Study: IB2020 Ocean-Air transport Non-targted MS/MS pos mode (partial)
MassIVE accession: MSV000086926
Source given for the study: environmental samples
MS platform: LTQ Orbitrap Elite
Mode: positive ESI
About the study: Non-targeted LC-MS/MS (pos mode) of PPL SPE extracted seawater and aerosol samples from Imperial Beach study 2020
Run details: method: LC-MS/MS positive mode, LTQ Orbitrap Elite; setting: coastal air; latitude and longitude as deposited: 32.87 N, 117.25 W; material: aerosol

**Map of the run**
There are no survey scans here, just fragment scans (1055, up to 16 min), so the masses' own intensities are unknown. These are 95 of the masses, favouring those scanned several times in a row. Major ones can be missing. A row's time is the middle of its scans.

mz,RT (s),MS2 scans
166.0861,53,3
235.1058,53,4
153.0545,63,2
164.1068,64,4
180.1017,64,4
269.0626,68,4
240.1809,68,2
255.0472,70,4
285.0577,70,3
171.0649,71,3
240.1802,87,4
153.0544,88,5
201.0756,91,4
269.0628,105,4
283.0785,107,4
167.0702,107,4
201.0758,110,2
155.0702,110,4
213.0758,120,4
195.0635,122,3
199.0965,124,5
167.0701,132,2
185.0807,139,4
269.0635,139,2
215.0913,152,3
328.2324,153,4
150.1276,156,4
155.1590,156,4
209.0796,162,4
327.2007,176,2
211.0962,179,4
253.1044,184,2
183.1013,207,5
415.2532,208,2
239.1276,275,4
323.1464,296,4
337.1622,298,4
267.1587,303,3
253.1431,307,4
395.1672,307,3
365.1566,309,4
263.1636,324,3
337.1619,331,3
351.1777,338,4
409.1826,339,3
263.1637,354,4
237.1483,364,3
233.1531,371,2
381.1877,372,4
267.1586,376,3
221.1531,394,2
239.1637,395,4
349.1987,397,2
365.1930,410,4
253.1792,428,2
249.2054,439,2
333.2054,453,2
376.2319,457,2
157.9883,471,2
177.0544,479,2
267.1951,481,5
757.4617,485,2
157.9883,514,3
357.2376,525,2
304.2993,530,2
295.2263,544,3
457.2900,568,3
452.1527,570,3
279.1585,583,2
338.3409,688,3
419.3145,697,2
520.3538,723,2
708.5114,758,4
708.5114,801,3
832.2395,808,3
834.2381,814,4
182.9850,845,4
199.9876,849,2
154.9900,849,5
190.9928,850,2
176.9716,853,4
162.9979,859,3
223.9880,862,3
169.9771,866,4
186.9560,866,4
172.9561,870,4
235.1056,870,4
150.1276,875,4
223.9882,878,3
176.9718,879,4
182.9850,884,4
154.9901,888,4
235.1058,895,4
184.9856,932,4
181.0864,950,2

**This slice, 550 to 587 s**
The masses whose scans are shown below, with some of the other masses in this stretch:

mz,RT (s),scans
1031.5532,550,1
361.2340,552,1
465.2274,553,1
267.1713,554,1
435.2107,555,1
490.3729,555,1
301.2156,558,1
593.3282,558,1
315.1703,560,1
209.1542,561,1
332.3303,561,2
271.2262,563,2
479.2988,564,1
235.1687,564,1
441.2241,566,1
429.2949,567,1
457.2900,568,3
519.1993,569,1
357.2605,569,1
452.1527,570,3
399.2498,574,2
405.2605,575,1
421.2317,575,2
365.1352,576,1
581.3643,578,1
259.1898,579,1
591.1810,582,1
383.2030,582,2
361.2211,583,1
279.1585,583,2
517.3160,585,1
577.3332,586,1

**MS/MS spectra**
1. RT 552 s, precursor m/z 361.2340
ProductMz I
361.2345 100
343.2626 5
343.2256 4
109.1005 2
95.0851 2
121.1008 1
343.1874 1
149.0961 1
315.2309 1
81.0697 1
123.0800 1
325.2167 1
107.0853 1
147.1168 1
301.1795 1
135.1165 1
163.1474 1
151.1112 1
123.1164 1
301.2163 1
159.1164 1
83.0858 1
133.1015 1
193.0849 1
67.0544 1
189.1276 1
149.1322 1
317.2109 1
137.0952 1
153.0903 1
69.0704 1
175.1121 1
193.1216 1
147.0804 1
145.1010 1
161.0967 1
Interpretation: Tentative composition C20H34NaO4+. Estimated probability 0.61.
Peak assignments:
- 67.0544 C5H7+
- 69.0704 C5H9+
- 81.0697 C6H9+
- 83.0858 C6H11+
- 95.0851 C7H11+
- 107.0853 C8H11+
- 109.1005 C8H13+
- 121.1008 C9H13+
- 123.0800 C8H11O+
- 123.1164 C9H15+
- 133.1015 C10H13+
- 135.1165 C10H15+
- 137.0952 C9H13O+
- 145.1010 C11H13+
- 147.0804 C10H11O+
- 147.1168 C11H15+
- 149.0961 C10H13O+
- 149.1322 C11H17+
- 151.1112 C10H15O+
- 153.0903 C9H13O2+
- 159.1164 C12H15+
- 163.1474 C12H19+ (loss of C8H15NaO4)
- 175.1121 C12H15O+
- 189.1276 C13H17O+
- 193.0849 C11H13O3+
- 193.1216 C12H17O2+ (loss of C8H17NaO2)
- 301.2163 C20H29O2+
- 361.2345 C20H34NaO4+ (precursor)

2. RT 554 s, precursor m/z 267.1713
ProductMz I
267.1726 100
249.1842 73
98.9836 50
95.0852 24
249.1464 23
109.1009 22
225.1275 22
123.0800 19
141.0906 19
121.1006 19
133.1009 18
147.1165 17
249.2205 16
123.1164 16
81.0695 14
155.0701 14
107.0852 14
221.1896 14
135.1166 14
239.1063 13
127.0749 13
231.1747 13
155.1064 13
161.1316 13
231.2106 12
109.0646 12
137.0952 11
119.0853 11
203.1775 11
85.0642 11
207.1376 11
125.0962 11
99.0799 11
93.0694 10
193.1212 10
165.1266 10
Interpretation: Tentative composition C12H28O4P+. Estimated probability 0.56.
Peak assignments:
- 81.0695 C6H9+
- 85.0642 C5H9O+
- 93.0694 C7H9+
- 95.0852 C7H11+
- 98.9836 H4O4P+ (loss of C12H24)
- 99.0799 C6H11O+
- 107.0852 C8H11+
- 109.0646 C7H9O+
- 109.1009 C8H13+
- 119.0853 C9H11+
- 121.1006 C9H13+
- 123.0800 C8H11O+
- 123.1164 C9H15+
- 125.0962 C8H13O+
- 133.1009 C10H13+
- 135.1166 C10H15+
- 137.0952 C9H13O+
- 147.1165 C11H15+
- 161.1316 C12H17+
- 165.1266 C11H17O+
- 267.1726 C12H28O4P+ (precursor)

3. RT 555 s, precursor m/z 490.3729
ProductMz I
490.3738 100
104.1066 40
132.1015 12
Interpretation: [M+H]+ of C26H51NO7; probably LDGCC 16:0, CCCCCCCCCCCCCCCC(=O)OCC(O)COC(OCC[N+](C)(C)C)C(=O)[O-] or a near isomer. Estimated probability 0.84.
Peak assignments:
- 104.1066 C5H14NO+
- 132.1015 C6H14NO2+
- 490.3738 C26H52NO7+ (precursor)

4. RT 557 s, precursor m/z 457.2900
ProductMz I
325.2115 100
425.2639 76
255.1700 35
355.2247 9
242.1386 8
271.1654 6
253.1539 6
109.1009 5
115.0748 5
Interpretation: Tentative composition C23H41N2O7+. Estimated probability 0.51.
Peak assignments:
- 109.1009 C8H13+
- 115.0748 C6H11O2+
- 242.1386 C12H20NO4+
- 253.1539 C13H21N2O3+
- 255.1700 C13H23N2O3+
- 271.1654 C13H23N2O4+ (loss of C10H18O3)
- 325.2115 C17H29N2O4+ (loss of C6H12O3)
- 425.2639 C22H37N2O6+ (loss of CH4O)

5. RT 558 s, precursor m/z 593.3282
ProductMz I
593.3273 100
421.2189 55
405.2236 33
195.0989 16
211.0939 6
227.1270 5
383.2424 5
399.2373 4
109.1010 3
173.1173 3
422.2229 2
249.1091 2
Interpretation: Tentative composition C30H50NaO10+.
Peak assignments:
- 109.1010 C8H13+
- 173.1173 C9H17O3+
- 195.0989 C9H16NaO3+
- 211.0939 C9H16NaO4+
- 227.1270 C12H19O4+
- 249.1091 C12H18NaO4+
- 383.2424 C21H35O6+
- 399.2373 C21H35O7+ (loss of C9H15NaO3)
- 405.2236 C21H34NaO6+ (loss of C9H16O4)
- 421.2189 C21H34NaO7+ (loss of C9H16O3)
- 593.3273 C30H50NaO10+ (precursor)

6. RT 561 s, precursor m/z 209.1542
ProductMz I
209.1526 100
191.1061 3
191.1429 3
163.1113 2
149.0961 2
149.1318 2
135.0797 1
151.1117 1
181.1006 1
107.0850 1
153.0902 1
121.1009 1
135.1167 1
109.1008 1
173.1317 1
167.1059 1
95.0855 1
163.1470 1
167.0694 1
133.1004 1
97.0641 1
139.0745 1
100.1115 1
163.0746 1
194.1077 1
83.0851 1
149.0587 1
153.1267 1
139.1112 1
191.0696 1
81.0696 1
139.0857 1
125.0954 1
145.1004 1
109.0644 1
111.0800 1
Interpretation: C13H21O2+; most likely C13H20O2 as [M+H]+. No structure assigned. Estimated probability 0.72.
Peak assignments:
- 81.0696 C6H9+ (loss of C7H12O2)
- 83.0851 C6H11+ (loss of C7H10O2)
- 95.0855 C7H11+ (loss of C6H10O2)
- 97.0641 C6H9O+ (loss of C7H12O)
- 107.0850 C8H11+ (loss of C5H10O2)
- 109.0644 C7H9O+ (loss of C6H12O)
- 109.1008 C8H13+ (loss of C5H8O2)
- 111.0800 C7H11O+ (loss of C6H10O)
- 121.1009 C9H13+ (loss of C4H8O2)
- 125.0954 C8H13O+ (loss of C5H8O)
- 133.1004 C10H13+ (loss of C3H8O2)
- 135.0797 C9H11O+ (loss of C4H10O)
- 135.1167 C10H15+ (loss of C3H6O2)
- 139.0745 C8H11O2+ (loss of C5H10)
- 139.1112 C9H15O+ (loss of C4H6O)
- 145.1004 C11H13+
- 149.0961 C10H13O+ (loss of C3H8O)
- 149.1318 C11H17+ (loss of C2H4O2)
- 151.1117 C10H15O+ (loss of C3H6O)
- 153.0902 C9H13O2+ (loss of C4H8)
- 153.1267 C10H17O+ (loss of C3H4O)
- 163.1113 C11H15O+ (loss of C2H6O)
- 163.1470 C12H19+ (loss of CH2O2)
- 167.1059 C10H15O2+ (loss of C3H6)
- 173.1317 C13H17+ (loss of 2 H2O)
- 191.1429 C13H19O+ (loss of H2O)
- 209.1526 C13H21O2+ (precursor)

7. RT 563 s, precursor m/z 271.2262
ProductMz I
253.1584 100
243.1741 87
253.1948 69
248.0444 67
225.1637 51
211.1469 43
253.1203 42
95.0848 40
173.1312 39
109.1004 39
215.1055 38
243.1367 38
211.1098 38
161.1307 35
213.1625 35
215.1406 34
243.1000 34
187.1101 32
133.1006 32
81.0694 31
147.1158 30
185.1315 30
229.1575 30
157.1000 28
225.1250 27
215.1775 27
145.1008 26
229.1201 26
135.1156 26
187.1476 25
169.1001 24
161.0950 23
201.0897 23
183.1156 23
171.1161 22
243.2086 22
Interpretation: Tentative composition C16H31O3+. A better scan would help confirm this.

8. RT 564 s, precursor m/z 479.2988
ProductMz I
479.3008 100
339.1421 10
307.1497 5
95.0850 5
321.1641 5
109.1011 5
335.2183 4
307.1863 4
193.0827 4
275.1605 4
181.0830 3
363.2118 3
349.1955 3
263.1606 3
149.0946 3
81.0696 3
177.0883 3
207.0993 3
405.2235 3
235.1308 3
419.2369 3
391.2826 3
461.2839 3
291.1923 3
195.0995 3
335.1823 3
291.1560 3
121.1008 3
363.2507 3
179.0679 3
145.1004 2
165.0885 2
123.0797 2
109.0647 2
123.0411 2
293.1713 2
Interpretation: The ion is C27H43O7+. A better scan would help confirm this.

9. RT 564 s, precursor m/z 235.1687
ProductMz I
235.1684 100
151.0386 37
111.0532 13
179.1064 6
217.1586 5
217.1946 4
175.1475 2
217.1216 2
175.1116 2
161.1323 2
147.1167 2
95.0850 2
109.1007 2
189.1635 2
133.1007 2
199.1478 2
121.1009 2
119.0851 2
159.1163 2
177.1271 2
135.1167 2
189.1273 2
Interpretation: C15H23O2+; most likely C15H22O2 as [M+H]+. No structure assigned.

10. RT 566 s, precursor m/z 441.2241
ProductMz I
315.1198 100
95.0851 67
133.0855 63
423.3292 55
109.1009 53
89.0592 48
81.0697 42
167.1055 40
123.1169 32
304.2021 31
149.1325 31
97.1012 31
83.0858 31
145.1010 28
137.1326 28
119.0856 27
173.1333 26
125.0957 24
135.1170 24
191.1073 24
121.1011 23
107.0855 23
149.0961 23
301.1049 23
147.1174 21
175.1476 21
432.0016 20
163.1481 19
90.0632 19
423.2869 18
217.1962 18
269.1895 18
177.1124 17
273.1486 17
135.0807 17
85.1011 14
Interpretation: Tentative composition C24H34NaO6+. Estimated probability 0.82.
Peak assignments:
- 81.0697 C6H9+
- 83.0858 C6H11+
- 85.1011 C6H13+
- 95.0851 C7H11+
- 97.1012 C7H13+
- 107.0855 C8H11+
- 109.1009 C8H13+
- 119.0856 C9H11+
- 121.1011 C9H13+
- 123.1169 C9H15+
- 125.0957 C8H13O+
- 135.0807 C9H11O+
- 135.1170 C10H15+
- 137.1326 C10H17+
- 145.1010 C11H13+
- 149.0961 C10H13O+
- 149.1325 C11H17+
- 163.1481 C12H19+
- 167.1055 C10H15O2+
- 175.1476 C13H19+
- 269.1895 C19H25O+ (loss of C5H9NaO5)
- 273.1486 C17H21O3+ (loss of C7H13NaO3)
- 304.2021 C19H28O3+•
- 315.1198 C16H20NaO5+ (loss of C8H14O)

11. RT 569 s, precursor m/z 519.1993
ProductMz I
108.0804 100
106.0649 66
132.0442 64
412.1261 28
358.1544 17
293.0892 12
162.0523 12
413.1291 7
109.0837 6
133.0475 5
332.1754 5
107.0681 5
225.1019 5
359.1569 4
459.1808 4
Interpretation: C29H26F3N4O2+; most likely C29H25F3N4O2 as [M+H]+. No structure assigned. Estimated probability 0.86.
Peak assignments:
- 106.0649 C7H8N+
- 108.0804 C7H10N+
- 162.0523 C7H7F3N+
- 293.0892 C15H12F3N2O+
- 358.1544 C22H20N3O2+ (loss of C7H6F3N)
- 412.1261 C22H17F3N3O2+ (loss of C7H9N)

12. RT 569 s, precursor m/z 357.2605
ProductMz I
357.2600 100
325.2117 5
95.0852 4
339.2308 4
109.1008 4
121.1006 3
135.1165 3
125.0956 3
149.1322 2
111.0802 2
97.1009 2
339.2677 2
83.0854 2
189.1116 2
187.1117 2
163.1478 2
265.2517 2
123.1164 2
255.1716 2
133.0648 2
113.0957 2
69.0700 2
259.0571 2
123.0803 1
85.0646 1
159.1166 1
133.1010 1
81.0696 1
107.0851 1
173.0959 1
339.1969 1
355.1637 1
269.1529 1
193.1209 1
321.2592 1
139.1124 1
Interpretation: C18H38NaO5+; most likely C18H38O5 as [M+Na]+. No structure assigned. Estimated probability 0.90. Likely class: Organooxygen compounds. Another ion of the same compound would help confirm this.
Peak assignments:
- 69.0700 C5H9+
- 81.0696 C6H9+
- 83.0854 C6H11+
- 85.0646 C5H9O+
- 95.0852 C7H11+
- 97.1009 C7H13+
- 107.0851 C8H11+
- 109.1008 C8H13+
- 111.0802 C7H11O+
- 113.0957 C7H13O+
- 121.1006 C9H13+
- 123.0803 C8H11O+
- 123.1164 C9H15+
- 125.0956 C8H13O+
- 133.1010 C10H13+
- 135.1165 C10H15+
- 149.1322 C11H17+
- 159.1166 C12H15+
- 163.1478 C12H19+
- 189.1116 C9H17O4+
- 265.2517 C18H33O+
- 357.2600 C18H38NaO5+ (precursor)

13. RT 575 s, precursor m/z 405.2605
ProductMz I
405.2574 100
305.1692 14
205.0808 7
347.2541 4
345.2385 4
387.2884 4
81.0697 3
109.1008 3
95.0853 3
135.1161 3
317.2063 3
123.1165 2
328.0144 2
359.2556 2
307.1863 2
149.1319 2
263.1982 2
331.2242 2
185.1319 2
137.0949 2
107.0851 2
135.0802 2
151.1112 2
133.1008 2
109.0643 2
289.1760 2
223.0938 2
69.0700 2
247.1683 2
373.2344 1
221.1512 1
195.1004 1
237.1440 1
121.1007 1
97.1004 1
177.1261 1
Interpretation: Mass differences fit CH4O to 373.2344, CH2O2 to 359.2556, C2H4O2 to 345.2385. Low-mass fragments fit 151.1112 C10H15O+, 149.1319 C11H17+, 135.1161 C10H15+, 135.0802 C9H11O+, 133.1008 C10H13+, 123.1165 C9H15+, 121.1007 C9H13+, 109.1008 C8H13+, 109.0643 C7H9O+, 107.0851 C8H11+, 97.1004 C7H13+, 95.0853 C7H11+, 81.0697 C6H9+, 69.0700 C5H9+. Formula: undetermined. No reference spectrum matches.

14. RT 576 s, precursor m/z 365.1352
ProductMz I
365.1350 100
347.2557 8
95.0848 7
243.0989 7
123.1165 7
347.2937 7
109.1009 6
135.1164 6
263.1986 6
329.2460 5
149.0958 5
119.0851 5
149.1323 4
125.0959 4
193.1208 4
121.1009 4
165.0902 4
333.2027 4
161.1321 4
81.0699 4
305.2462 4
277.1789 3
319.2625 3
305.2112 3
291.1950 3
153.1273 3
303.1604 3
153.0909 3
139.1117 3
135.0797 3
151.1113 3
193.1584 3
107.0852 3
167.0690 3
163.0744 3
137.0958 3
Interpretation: Tentative composition C20H22NaO5+. A better scan would help confirm this. Estimated probability 0.77.
Peak assignments:
- 81.0699 C6H9+
- 95.0848 C7H11+
- 107.0852 C8H11+
- 109.1009 C8H13+
- 119.0851 C9H11+
- 121.1009 C9H13+
- 123.1165 C9H15+
- 125.0959 C8H13O+
- 135.0797 C9H11O+
- 135.1164 C10H15+
- 137.0958 C9H13O+
- 139.1117 C9H15O+
- 149.0958 C10H13O+
- 149.1323 C11H17+
- 151.1113 C10H15O+
- 153.0909 C9H13O2+
- 153.1273 C10H17O+
- 161.1321 C12H17+
- 163.0744 C10H11O2+
- 165.0902 C10H13O2+
- 167.0690 C9H11O3+ (loss of C11H11NaO2)
- 193.1208 C12H17O2+ (loss of C8H5NaO3)
- 243.0989 C13H16NaO3+ (loss of C7H6O2)
- 365.1350 C20H22NaO5+ (precursor)

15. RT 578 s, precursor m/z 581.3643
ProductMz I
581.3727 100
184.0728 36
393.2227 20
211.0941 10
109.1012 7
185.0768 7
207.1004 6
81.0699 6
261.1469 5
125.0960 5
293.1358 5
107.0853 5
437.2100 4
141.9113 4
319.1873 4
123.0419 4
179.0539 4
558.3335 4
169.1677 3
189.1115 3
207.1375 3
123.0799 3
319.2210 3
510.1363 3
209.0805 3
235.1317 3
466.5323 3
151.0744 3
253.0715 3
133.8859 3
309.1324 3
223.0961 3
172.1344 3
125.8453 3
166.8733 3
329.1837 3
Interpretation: Low-mass fragments fit 125.0960 C8H13O+, 123.0799 C8H11O+, 109.1012 C8H13+, 107.0853 C8H11+, 81.0699 C6H9+. Formula: undetermined. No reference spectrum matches.

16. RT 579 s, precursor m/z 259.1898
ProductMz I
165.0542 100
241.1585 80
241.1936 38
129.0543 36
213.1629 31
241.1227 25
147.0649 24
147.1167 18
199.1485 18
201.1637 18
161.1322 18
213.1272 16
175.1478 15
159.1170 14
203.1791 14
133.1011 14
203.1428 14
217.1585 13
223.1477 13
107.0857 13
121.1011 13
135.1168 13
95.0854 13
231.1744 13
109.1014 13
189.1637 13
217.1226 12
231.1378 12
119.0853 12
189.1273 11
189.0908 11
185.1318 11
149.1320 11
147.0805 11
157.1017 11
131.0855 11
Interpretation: Reads as magnesium adduct ion (MgC16H27O+). Estimated probability 0.58.

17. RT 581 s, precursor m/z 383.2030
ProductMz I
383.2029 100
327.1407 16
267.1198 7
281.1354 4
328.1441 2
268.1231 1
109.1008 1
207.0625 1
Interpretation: [M+Na]+ of C18H32O7, probably Tributyl citrate, CCCCOC(=O)CC(O)(CC(=O)OCCCC)C(=O)OCCCC. Estimated probability 0.86. Likely class: Carboxylic acids and derivatives.
Candidates for C18H32O7 [M+Na]+, with the chance of each:
- Tributyl citrate, CCCCOC(=O)CC(O)(CC(=O)OCCCC)C(=O)OCCCC: 0.86
- tris(2-methylpropyl) 2-hydroxypropane-1,2,3-tricarboxylate, CC(C)COC(=O)CC(O)(CC(=O)OCC(C)C)C(=O)OCC(C)C: 0.06
- none of these: 0.08
Peak assignments:
- 109.1008 C8H13+
- 207.0625 C9H12NaO4+ (loss of C9H20O3)
- 267.1198 C12H20NaO5+ (loss of C6H12O2)
- 281.1354 C13H22NaO5+ (loss of C5H10O2)
- 327.1407 C14H24NaO7+ (loss of C4H8)
- 383.2029 C18H32NaO7+ (precursor)

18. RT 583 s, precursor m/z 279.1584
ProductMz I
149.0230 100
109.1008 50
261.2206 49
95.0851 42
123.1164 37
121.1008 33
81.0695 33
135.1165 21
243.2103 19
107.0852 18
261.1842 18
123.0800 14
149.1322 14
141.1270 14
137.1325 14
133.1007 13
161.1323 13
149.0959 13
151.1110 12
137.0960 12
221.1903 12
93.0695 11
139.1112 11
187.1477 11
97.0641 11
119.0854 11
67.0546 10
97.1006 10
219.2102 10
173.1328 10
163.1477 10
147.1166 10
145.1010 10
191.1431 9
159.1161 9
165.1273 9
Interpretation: C16H23O4+; most likely C16H22O4 as [M+H]+. No structure assigned. Estimated probability 0.93. Likely class: Benzene and substituted derivatives.
Candidates for C16H22O4 [M+H]+, with the chance of each:
- Dibutyl phthalate, CCCCOC(=O)c1ccccc1C(=O)OCCCC: 0.20
- Diisobutyl phthalate, CC(C)COC(=O)c1ccccc1C(=O)OCC(C)C: 0.11
- MEHP, CCCCC(CC)COC(=O)c1ccccc1C(=O)O: 0.06
- Octyl hydrogen phthalate, CCCCCCCCOC(=O)c1ccccc1C(=O)O: 0.04
- none of these: 0.59
Peak assignments:
- 67.0546 C5H7+
- 81.0695 C6H9+ (loss of C10H14O4)
- 93.0695 C7H9+ (loss of C9H14O4)
- 95.0851 C7H11+ (loss of C9H12O4)
- 97.0641 C6H9O+ (loss of C10H14O3)
- 97.1006 C7H13+ (loss of C9H10O4)
- 107.0852 C8H11+ (loss of C8H12O4)
- 109.1008 C8H13+ (loss of C8H10O4)
- 119.0854 C9H11+ (loss of C7H12O4)
- 121.1008 C9H13+ (loss of C7H10O4)
- 123.0800 C8H11O+ (loss of C8H12O3)
- 123.1164 C9H15+ (loss of C7H8O4)
- 133.1007 C10H13+ (loss of C6H10O4)
- 135.1165 C10H15+ (loss of C6H8O4)
- 137.0960 C9H13O+ (loss of C7H10O3)
- 137.1325 C10H17+ (loss of C6H6O4)
- 139.1112 C9H15O+ (loss of C7H8O3)
- 141.1270 C9H17O+ (loss of C7H6O3)
- 145.1010 C11H13+ (loss of C5H10O4)
- 147.1166 C11H15+ (loss of C5H8O4)
- 149.0230 C8H5O3+ (loss of C8H18O)
- 149.0959 C10H13O+ (loss of C6H10O3)
- 149.1322 C11H17+ (loss of C5H6O4)
- 151.1110 C10H15O+ (loss of C6H8O3)
- 159.1161 C12H15+ (loss of C4H8O4)
- 161.1323 C12H17+ (loss of C4H6O4)
- 163.1477 C12H19+ (loss of C4H4O4)
- 165.1273 C11H17O+ (loss of C5H6O3)
- 173.1328 C13H17+ (loss of C3H6O4)
- 187.1477 C14H19+ (loss of C2H4O4)
- 191.1431 C13H19O+ (loss of C3H4O3)

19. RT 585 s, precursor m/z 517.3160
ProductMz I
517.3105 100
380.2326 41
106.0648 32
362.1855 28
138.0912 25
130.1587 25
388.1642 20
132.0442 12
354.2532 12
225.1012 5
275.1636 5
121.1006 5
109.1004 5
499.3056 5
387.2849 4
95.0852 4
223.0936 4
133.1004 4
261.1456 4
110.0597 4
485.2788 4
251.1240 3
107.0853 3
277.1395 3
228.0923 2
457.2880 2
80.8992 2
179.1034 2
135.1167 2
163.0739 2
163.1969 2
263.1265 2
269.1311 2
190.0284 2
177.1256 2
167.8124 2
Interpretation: Mass differences fit H2O to 499.3056. Low-mass fragments fit 138.0912 C8H12NO+, 135.1167 C10H15+, 133.1004 C10H13+, 130.1587 C8H20N+, 121.1006 C9H13+, 110.0597 C6H8NO+, 109.1004 C8H13+, 107.0853 C8H11+, 106.0648 C7H8N+, 95.0852 C7H11+. Formula candidates: C31H41N4O3+ 0.30. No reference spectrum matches.

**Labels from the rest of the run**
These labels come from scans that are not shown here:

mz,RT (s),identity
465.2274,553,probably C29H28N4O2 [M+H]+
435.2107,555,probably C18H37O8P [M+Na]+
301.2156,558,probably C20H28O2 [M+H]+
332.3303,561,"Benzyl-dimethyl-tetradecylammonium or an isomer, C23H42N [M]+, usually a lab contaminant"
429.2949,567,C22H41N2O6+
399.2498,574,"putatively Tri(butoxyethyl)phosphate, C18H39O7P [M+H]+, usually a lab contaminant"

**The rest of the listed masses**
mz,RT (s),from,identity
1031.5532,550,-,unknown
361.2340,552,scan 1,tentatively C20H34NaO4+
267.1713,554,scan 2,tentatively C12H28O4P+
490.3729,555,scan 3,"likely LDGCC 16:0 or an isomer, C26H51NO7 [M+H]+"
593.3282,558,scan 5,tentatively C30H50NaO10+
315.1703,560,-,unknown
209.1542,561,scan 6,probably C13H20O2 [M+H]+
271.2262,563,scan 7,tentatively C16H31O3+
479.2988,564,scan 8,probably C27H43O7+
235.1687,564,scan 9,probably C15H22O2 [M+H]+
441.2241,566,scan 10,tentatively C24H34NaO6+
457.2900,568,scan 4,tentatively C23H41N2O7+
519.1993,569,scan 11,probably C29H25F3N4O2 [M+H]+
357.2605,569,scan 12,probably C18H38O5 [M+Na]+
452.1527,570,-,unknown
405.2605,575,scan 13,unknown
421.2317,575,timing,"probably [M+Na]+ of the molecule that gives 399.2498 (putatively Tri(butoxyethyl)phosphate), usually a lab contaminant"
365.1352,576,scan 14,tentatively C20H22NaO5+
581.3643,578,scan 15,unknown
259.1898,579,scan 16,probably a magnesium adduct ion
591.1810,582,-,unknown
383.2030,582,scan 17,"likely Tributyl citrate, C18H32O7 [M+Na]+, usually a lab contaminant"
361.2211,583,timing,"probably [M+H]+ of the molecule that gives 383.2030 (likely Tributyl citrate), usually a lab contaminant"
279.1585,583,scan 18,probably C16H22O4 [M+H]+
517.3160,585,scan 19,unknown
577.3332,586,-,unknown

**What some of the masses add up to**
- At 574 s, 2 masses probably come from one molecule, putatively Tri(butoxyethyl)phosphate (C18H39O7P), usually a lab contaminant: 399.2498 [M+H]+ and 421.2317 [M+Na]+.
- At 582 s, 2 masses probably come from one molecule, likely Tributyl citrate (C18H32O7), usually a lab contaminant: 383.2030 [M+Na]+ and 361.2211 [M+H]+.